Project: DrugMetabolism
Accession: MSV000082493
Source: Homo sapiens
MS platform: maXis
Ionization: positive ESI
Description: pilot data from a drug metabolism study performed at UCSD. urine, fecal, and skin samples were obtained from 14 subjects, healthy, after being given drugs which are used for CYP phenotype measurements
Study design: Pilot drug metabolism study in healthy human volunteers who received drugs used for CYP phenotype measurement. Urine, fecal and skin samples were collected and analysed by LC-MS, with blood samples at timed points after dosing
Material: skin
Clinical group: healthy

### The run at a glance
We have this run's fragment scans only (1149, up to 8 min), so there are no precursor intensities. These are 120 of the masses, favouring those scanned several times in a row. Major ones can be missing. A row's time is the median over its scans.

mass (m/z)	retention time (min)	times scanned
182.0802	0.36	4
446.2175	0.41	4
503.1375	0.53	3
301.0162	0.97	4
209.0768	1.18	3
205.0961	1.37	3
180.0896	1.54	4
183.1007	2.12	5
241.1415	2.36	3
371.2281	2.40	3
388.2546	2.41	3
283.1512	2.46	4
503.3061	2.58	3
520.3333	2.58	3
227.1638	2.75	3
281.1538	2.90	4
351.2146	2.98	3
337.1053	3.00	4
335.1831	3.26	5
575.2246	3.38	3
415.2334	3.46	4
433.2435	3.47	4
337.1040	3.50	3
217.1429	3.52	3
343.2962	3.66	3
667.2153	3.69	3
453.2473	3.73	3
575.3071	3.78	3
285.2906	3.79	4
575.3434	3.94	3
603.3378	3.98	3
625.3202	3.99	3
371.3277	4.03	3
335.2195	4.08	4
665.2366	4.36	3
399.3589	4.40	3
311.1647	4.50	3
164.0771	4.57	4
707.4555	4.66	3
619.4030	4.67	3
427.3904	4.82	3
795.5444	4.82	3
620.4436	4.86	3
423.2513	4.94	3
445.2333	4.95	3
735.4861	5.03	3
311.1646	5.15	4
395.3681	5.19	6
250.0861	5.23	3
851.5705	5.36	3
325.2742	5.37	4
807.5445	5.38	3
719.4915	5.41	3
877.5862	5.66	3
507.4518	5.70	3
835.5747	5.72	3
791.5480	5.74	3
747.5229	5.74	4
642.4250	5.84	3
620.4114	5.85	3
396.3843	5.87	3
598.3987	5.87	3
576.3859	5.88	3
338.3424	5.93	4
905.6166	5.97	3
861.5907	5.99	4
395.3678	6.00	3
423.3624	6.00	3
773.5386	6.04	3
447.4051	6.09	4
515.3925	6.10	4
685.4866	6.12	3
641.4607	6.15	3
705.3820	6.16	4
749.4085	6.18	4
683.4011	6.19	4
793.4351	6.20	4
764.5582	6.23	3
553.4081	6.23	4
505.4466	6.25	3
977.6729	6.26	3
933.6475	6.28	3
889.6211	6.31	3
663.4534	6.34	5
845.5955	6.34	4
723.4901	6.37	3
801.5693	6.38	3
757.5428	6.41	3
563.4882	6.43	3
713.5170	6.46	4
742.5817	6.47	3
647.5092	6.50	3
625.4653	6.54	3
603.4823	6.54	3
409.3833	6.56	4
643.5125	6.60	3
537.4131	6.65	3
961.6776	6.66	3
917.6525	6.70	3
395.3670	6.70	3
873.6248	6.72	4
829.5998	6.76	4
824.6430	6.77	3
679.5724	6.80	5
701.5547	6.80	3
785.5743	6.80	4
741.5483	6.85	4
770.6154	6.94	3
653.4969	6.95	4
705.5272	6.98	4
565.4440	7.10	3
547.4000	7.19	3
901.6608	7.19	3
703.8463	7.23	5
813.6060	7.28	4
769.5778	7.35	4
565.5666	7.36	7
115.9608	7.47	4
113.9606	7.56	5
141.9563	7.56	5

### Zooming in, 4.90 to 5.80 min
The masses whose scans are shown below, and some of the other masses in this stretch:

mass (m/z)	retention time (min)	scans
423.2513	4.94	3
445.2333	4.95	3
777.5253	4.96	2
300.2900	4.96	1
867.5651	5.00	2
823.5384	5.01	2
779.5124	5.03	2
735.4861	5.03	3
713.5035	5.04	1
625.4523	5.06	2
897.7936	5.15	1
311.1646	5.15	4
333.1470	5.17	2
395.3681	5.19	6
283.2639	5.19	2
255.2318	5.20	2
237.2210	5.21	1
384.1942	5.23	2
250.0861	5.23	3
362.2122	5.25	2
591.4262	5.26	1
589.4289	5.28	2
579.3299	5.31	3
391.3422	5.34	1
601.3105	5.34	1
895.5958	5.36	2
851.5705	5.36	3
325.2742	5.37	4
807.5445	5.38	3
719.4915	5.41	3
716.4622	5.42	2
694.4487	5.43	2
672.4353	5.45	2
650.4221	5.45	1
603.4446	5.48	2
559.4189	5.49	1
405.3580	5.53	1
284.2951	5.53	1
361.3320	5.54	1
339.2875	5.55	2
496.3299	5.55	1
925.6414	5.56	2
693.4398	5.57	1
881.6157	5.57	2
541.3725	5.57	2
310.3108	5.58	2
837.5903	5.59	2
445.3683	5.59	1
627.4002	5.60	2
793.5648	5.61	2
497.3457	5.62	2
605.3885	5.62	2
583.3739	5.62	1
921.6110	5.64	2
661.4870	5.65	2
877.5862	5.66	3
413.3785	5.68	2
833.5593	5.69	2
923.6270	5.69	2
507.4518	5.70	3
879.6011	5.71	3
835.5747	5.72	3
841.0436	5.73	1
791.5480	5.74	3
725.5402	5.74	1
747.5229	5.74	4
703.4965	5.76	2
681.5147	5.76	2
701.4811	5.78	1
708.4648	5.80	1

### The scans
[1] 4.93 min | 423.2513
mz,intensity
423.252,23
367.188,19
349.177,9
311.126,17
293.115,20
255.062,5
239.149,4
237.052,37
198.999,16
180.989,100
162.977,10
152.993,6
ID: [M+H]+ of C20H39O7P, probably dibutyl 2-dibutoxyphosphorylbutanedioate, CCCCOC(=O)CC(C(=O)OCCCC)P(=O)(OCCCC)OCCCC. Estimated probability 0.76.
Ranked candidates for C20H39O7P [M+H]+:
dibutyl 2-dibutoxyphosphorylbutanedioate, CCCCOC(=O)CC(C(=O)OCCCC)P(=O)(OCCCC)OCCCC (0.76)
none of these (0.24)
Assigned peaks:
152.993 C3H6O5P+
162.977 C4H4O5P+
180.989 C4H6O6P+
237.052 C8H14O6P+
255.062 C8H16O7P+
293.115 C12H22O6P+
311.126 C12H24O7P+
349.177 C16H30O6P+ (C4H10O lost)
367.188 C16H32O7P+ (C4H8 lost)
423.252 C20H40O7P+ precursor

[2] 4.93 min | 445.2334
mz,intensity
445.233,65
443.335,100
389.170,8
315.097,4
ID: Elutes with scan 1, and together they fit one molecule, C20H39O7P, as [M+H]+ there and [M+Na]+ here. That would make the ion C20H39NaO7P+.

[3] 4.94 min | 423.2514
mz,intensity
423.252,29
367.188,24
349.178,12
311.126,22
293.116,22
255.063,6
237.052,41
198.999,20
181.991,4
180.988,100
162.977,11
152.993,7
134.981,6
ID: [M+H]+ of C20H39O7P, probably dibutyl 2-dibutoxyphosphorylbutanedioate, CCCCOC(=O)CC(C(=O)OCCCC)P(=O)(OCCCC)OCCCC. Estimated probability 0.76.
Ranked candidates for C20H39O7P [M+H]+:
dibutyl 2-dibutoxyphosphorylbutanedioate, CCCCOC(=O)CC(C(=O)OCCCC)P(=O)(OCCCC)OCCCC (0.76)
none of these (0.24)
Assigned peaks:
152.993 C3H6O5P+
162.977 C4H4O5P+
180.988 C4H6O6P+
198.999 C4H8O7P+
237.052 C8H14O6P+
255.063 C8H16O7P+
293.116 C12H22O6P+
311.126 C12H24O7P+
349.178 C16H30O6P+ (C4H10O lost)
367.188 C16H32O7P+ (C4H8 lost)
423.252 C20H40O7P+ precursor

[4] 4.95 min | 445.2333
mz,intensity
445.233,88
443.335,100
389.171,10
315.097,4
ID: Elutes with scan 1, and the two masses fit one molecule, C20H39O7P, as [M+H]+ there and [M+Na]+ here. So this ion is probably C20H39NaO7P+.

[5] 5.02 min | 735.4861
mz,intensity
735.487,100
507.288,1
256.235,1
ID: Tentatively CCCCCCCCCCCCCC(=O)OCCOCCOCCOCCOCCOCCOCCOCCOCCOCCOCCO or a related isomer (C36H72O13, [M+Na]+). Another ion of the same compound would help confirm this. Estimated probability 0.67.

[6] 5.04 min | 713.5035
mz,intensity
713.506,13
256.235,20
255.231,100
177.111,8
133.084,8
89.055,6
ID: Comes out with scan 5, and the two masses fit one molecule, C36H72O13, as [M+Na]+ there and [M+H]+ here. [M+H]+ of C36H72O13; probably CCCCCCCCCCCCCC(=O)OCCOCCOCCOCCOCCOCCOCCOCCOCCOCCOCCO or a near isomer. Estimated probability 0.71.
Assigned peaks:
133.084 C6H13O3+
177.111 C8H17O4+
255.231 C16H31O2+
713.506 C36H73O13+ precursor

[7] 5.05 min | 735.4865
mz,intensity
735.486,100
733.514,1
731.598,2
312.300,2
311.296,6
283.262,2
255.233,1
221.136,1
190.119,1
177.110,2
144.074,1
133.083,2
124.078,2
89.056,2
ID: Appears at about the same time as scan 6, and the two masses fit one molecule, C36H72O13, as [M+H]+ there and [M+Na]+ here. So this ion is probably C36H72NaO13+.

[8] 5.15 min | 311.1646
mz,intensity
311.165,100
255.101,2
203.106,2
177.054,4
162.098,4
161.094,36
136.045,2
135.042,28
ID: Avobenzone, C20H22O3, [M+H]+, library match (level 2). SMILES COc1ccc(C(=O)CC(=O)c2ccc(C(C)(C)C)cc2)cc1.
Assigned peaks:
135.042 C8H7O2+ methylenedioxybenzyl or methoxybenzoyl
161.094 C11H13O+
177.054 C10H9O3+
203.106 C13H15O2+
255.101 C16H15O3+ (C4H8 lost)
311.165 C20H23O3+ precursor

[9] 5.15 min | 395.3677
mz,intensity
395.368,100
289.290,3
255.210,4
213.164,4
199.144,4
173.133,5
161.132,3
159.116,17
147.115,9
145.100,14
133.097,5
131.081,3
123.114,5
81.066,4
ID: Ion formula probably C29H47+. Estimated probability 0.88.
Ranked candidates:
Ikshusterol, CCC(CCC(C)C1CCC2C3C(O)C=C4CC(O)CCC4(C)C3CCC12C)C(C)C as [M+H-2H2O]+ (0.19)
Stigmast-4-ene-3,6-diol, CCC(CCC(C)C1CCC2C3CC(O)C4=CC(O)CCC4(C)C3CCC12C)C(C)C as [M+H-2H2O]+ (0.04)
CCC(CCC(C)C1CCC2C3C=CC4=CC=CCC4(C)C3CCC12C)C(C)C as [M+H]+ (0.04)
none of these (0.73)
Assigned peaks:
145.100 C11H13+
147.115 C11H15+
159.116 C12H15+
161.132 C12H17+
173.133 C13H17+
213.164 C16H21+
255.210 C19H27+
289.290 C21H37+
395.368 C29H47+ precursor

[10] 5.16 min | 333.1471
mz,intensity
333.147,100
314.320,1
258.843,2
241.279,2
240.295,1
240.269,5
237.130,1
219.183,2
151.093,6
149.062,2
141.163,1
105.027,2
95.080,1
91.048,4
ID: Comes out with scan 8, and together they fit one molecule, C20H22O3, as [M+H]+ there and [M+Na]+ here. So this ion is probably C20H22NaO3+.

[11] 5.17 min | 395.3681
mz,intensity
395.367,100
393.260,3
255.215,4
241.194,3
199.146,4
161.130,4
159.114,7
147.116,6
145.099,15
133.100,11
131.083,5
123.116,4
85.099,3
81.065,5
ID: Ion formula probably C29H47+. Estimated probability 0.77.
Ranked candidates:
Ikshusterol, CCC(CCC(C)C1CCC2C3C(O)C=C4CC(O)CCC4(C)C3CCC12C)C(C)C as [M+H-2H2O]+ (0.21)
CC=C(CCC(C)C1CCC2C3CC=C4C=CCCC4(C)C3CCC12C)C(C)C as [M+H]+ (0.10)
CCC(C=CC(C)C1CCC2C3CC=C4CC=CCC4(C)C3CCC12C)C(C)C as [M+H]+ (0.10)
none of these (0.59)
Assigned peaks:
123.116 C9H15+
133.100 C10H13+
145.099 C11H13+
147.116 C11H15+
161.130 C12H17+
199.146 C15H19+
241.194 C18H25+
395.367 C29H47+ precursor

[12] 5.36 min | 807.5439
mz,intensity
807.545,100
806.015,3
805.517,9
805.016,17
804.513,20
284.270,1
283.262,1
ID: Ion formula probably C40H80NaO14+.

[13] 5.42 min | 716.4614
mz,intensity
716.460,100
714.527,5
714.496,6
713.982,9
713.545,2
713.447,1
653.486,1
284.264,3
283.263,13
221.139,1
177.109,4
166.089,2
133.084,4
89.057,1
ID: Ion formula probably C34H70NO12S+. A better scan would help confirm this.

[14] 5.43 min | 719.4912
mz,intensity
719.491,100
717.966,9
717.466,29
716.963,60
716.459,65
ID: Ion formula probably C36H72NaO12+. Some main peaks are unassigned, so the spectrum may be mixed.

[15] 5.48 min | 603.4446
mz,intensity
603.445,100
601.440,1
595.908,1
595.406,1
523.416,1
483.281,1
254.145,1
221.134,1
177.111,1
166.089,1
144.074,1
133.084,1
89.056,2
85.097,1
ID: The ion is C31H64NaO9+. Another ion of the same compound would help confirm this.

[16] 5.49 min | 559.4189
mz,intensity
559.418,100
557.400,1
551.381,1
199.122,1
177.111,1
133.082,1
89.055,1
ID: The ion is C29H60NaO8+. Another ion of the same compound would help confirm this.

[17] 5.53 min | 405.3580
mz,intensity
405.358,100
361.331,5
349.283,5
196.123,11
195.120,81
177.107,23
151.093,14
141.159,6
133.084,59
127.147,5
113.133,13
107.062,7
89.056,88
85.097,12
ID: The ion is C23H49O5+. A better scan would help confirm this. Estimated probability 0.93.
Assigned peaks:
113.133 C8H17+
127.147 C9H19+
195.120 C8H19O5+
361.331 C21H45O4+ (C2H4O lost)
405.358 C23H49O5+ precursor

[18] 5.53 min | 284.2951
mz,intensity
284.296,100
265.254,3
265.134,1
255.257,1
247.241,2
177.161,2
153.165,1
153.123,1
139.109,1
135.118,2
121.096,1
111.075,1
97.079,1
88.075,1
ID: Ion formula probably C18H38NO+.

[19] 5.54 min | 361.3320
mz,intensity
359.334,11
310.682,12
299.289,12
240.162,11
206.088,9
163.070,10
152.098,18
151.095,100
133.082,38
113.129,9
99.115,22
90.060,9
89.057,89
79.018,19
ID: Ion formula probably C21H45O4+. A better scan would help confirm this.

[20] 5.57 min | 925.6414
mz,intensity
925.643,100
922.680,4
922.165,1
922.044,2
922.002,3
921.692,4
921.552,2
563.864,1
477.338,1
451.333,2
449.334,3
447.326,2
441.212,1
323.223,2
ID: Ion formula probably C46H94NaO16+. Another ion of the same compound would help confirm this.

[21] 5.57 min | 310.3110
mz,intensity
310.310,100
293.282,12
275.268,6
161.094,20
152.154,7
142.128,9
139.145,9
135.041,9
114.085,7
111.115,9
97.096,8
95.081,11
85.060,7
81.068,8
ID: Ion formula probably C20H40NO+.

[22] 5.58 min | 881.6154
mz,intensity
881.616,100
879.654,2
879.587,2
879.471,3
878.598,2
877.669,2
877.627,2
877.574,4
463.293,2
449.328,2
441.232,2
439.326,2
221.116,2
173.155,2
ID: Ion formula probably C44H90NaO15+. Another ion of the same compound would help confirm this.

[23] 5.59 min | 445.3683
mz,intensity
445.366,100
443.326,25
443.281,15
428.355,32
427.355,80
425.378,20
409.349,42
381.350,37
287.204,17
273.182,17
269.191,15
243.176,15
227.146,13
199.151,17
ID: Ion formula probably C29H49O3+.

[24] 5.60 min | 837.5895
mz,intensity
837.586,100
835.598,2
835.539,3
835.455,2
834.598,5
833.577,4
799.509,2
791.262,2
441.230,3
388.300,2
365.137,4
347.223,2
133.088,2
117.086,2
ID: Ion formula probably C42H86NaO14+. Another ion of the same compound would help confirm this.

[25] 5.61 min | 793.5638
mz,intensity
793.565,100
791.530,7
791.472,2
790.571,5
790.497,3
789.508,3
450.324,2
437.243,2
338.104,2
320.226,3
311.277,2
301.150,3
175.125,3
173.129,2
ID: Ion formula probably C44H83NaO8P+. Another ion of the same compound would help confirm this.

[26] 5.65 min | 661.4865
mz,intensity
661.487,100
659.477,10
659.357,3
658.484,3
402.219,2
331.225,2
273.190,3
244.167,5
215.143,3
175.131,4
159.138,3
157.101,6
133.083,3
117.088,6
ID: The ion is C34H70NaO10+. Another ion of the same compound would help confirm this.

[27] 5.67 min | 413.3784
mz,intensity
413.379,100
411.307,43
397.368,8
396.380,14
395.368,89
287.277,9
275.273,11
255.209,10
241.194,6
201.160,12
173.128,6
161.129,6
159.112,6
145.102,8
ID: Ion formula probably C29H49O+. Estimated probability 0.84.
Ranked candidates for C29H48O [M+H]+:
24-Methylenelophenol, C=C(CCC(C)C1CCC2C3=CCC4C(C)C(O)CCC4(C)C3CCC21C)C(C)C (0.25)
4,4-dimethyl-8,14-cholestadien-3beta-ol, CC(C)CCCC(C)C1CC=C2C3=C(CCC21C)C1(C)CCC(O)C(C)(C)C1CC3 (0.05)
CCC(CCC(C)C1CCC2C3C=CC4(O)CC=CCC4(C)C3CCC12C)C(C)C (0.05)
none of these (0.65)
Assigned peaks:
145.102 C11H13+
241.194 C18H25+
255.209 C19H27+
275.273 C20H35+
395.368 C29H47+ (H2O lost)
413.379 C29H49O+ precursor

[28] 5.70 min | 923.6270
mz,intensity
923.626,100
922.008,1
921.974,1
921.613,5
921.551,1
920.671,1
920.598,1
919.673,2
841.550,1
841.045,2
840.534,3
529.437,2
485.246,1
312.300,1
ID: Ion formula probably C46H92NaO16+. A better scan would help confirm this.

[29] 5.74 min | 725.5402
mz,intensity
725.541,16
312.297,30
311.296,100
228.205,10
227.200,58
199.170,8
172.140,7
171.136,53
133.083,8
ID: Tentatively CCCCCCCCCCCCCCCCCC(=O)OCCOCCOCCOCCOCCOCCOCCOCCOCCOCCO or a related isomer (C38H76O12, [M+H]+). Estimated probability 0.66.
Assigned peaks:
133.083 C6H13O3+
171.136 C10H19O2+
199.170 C12H23O2+
227.200 C14H27O2+
311.296 C20H39O2+
725.541 C38H77O12+ precursor

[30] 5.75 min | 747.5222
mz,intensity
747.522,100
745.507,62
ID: Elutes with scan 29, and the two masses fit one molecule, C38H76O12, as [M+H]+ there and [M+Na]+ here. That would make the ion C38H76NaO12+.

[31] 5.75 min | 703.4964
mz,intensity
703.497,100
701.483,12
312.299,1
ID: The ion is C36H72NaO11+. Another ion of the same compound would help confirm this.

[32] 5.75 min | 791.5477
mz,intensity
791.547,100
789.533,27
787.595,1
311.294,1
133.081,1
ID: Ion formula probably C44H81NaO8P+. Another ion of the same compound would help confirm this.

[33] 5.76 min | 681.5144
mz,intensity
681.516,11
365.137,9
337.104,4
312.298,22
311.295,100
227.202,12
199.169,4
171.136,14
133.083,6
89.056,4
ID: Tentatively CCCCCCCCCCCCCCCCCC(=O)OCCOCCOCCOCCOCCOCCOCCOCCOCCO or a related isomer (C36H72O11, [M+H]+). Estimated probability 0.53.
Assigned peaks:
171.136 C10H19O2+
199.169 C12H23O2+
311.295 C20H39O2+
681.516 C36H73O11+ precursor

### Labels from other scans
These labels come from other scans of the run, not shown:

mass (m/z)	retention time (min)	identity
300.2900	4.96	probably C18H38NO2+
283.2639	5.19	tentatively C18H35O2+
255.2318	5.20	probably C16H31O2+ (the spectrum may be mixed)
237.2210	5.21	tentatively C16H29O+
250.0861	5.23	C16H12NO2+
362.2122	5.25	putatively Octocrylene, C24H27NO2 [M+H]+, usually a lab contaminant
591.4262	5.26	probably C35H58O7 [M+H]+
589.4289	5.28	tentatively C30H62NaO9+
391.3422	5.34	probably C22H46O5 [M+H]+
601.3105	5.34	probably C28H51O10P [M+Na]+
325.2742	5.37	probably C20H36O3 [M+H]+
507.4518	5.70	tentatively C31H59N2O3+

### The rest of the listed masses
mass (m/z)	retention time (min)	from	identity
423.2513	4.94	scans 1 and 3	likely dibutyl 2-dibutoxyphosphorylbutanedioate, C20H39O7P [M+H]+, usually a lab contaminant
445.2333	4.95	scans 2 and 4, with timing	probably [M+Na]+ of the molecule that gives 423.2513 (likely dibutyl 2-dibutoxyphosphorylbutanedioate), usually a lab contaminant
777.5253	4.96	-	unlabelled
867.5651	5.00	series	probably an ethoxylated polymer, one of a series with steps of C2H4O
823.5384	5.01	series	probably an ethoxylated polymer, one of a series with steps of C2H4O
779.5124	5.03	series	probably an ethoxylated polymer, one of a series with steps of C2H4O
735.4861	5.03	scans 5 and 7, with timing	probably [M+Na]+ of the molecule that gives 713.5035 (C36H72O13), usually a lab contaminant
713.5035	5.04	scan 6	likely CCCCCCCCCCCCCC(=O)OCCOCCOCCOCCOCCOCCOCCOCCOCCOCCOCCO or an isomer, C36H72O13 [M+H]+, usually a lab contaminant
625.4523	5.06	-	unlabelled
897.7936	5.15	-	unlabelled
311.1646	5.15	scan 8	putatively Avobenzone, C20H22O3 [M+H]+
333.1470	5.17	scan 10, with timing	probably [M+Na]+ of the molecule that gives 311.1646 (putatively Avobenzone)
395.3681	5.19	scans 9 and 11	tentatively C29H47+
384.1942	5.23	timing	probably [M+Na]+ of the molecule that gives 362.2122 (putatively Octocrylene), usually a lab contaminant
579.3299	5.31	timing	probably [M+H]+ of the molecule that gives 601.3105 (C28H51O10P)
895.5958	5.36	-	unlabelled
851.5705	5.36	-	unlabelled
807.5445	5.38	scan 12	tentatively C40H80NaO14+
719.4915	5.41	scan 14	tentatively C36H72NaO12+ (the spectrum may be mixed)
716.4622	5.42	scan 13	tentatively C34H70NO12S+, in a PEG-type series, so probably a contaminant
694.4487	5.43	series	probably an ethoxylated polymer, one of a series with steps of C2H4O
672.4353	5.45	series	probably an ethoxylated polymer, one of a series with steps of C2H4O
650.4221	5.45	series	probably an ethoxylated polymer, one of a series with steps of C2H4O
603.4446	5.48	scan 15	probably C31H64NaO9+
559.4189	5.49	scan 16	probably C29H60NaO8+
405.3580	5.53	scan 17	probably C23H49O5+
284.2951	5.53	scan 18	tentatively C18H38NO+
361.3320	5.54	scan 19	tentatively C21H45O4+
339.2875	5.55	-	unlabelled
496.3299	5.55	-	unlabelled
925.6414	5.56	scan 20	tentatively C46H94NaO16+
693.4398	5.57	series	probably an ethoxylated polymer, one of a series with steps of C2H4O
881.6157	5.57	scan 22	tentatively C44H90NaO15+
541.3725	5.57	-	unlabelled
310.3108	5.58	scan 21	tentatively C20H40NO+
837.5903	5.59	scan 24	tentatively C42H86NaO14+
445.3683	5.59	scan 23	tentatively C29H49O3+
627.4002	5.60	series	probably an ethoxylated polymer, one of a series with steps of C2H4O
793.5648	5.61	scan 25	tentatively C44H83NaO8P+
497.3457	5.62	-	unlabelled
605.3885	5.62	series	probably an ethoxylated polymer, one of a series with steps of C2H4O
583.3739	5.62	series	probably an ethoxylated polymer, one of a series with steps of C2H4O
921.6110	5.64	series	probably an ethoxylated polymer, one of a series with steps of C2H4O
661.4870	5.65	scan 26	probably C34H70NaO10+
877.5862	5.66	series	probably an ethoxylated polymer, one of a series with steps of C2H4O
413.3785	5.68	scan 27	tentatively C29H49O+
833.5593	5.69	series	probably an ethoxylated polymer, one of a series with steps of C2H4O
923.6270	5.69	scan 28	tentatively C46H92NaO16+
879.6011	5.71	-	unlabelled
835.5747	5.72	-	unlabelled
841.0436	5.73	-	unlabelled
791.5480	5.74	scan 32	tentatively C44H81NaO8P+
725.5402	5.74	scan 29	tentatively CCCCCCCCCCCCCCCCCC(=O)OCCOCCOCCOCCOCCOCCOCCOCCOCCOCCO or an isomer, C38H76O12 [M+H]+, usually a lab contaminant
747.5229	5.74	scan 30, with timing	probably [M+Na]+ of the molecule that gives 725.5402 (C38H76O12), usually a lab contaminant
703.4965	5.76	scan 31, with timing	probably [M+Na]+ of the molecule that gives 681.5147 (C36H72O11), usually a lab contaminant
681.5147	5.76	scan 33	tentatively CCCCCCCCCCCCCCCCCC(=O)OCCOCCOCCOCCOCCOCCOCCOCCOCCO or an isomer, C36H72O11 [M+H]+, usually a lab contaminant
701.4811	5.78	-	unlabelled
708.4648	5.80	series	probably an ethoxylated polymer, one of a series with steps of C2H4O

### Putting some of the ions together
- At 4.94 min, 2 masses probably come from one molecule, likely dibutyl 2-dibutoxyphosphorylbutanedioate (C20H39O7P), usually a lab contaminant: 423.2513 [M+H]+ and 445.2333 [M+Na]+.
- At 5.04 min, 2 masses probably come from one molecule, likely CCCCCCCCCCCCCC(=O)OCCOCCOCCOCCOCCOCCOCCOCCOCCOCCOCCO or an isomer (C36H72O13), usually a lab contaminant: 713.5035 [M+H]+ and 735.4861 [M+Na]+.
- At 5.15 min, 2 masses probably come from one molecule, putatively Avobenzone (C20H22O3): 311.1646 [M+H]+ and 333.1470 [M+Na]+.
- At 5.25 min, 2 masses probably come from one molecule, putatively Octocrylene (C24H27NO2), usually a lab contaminant: 362.2122 [M+H]+ and 384.1942 [M+Na]+.
- At 5.34 min, 2 masses probably come from one molecule, C28H51O10P: 601.3105 [M+Na]+ and 579.3299 [M+H]+.
- At 5.74 min, 2 masses probably come from one molecule, tentatively CCCCCCCCCCCCCCCCCC(=O)OCCOCCOCCOCCOCCOCCOCCOCCOCCOCCO or an isomer (C38H76O12), usually a lab contaminant: 725.5402 [M+H]+ and 747.5229 [M+Na]+.
- At 5.76 min, 2 masses probably come from one molecule, tentatively CCCCCCCCCCCCCCCCCC(=O)OCCOCCOCCOCCOCCOCCOCCOCCOCCO or an isomer (C36H72O11), usually a lab contaminant: 681.5147 [M+H]+ and 703.4965 [M+Na]+.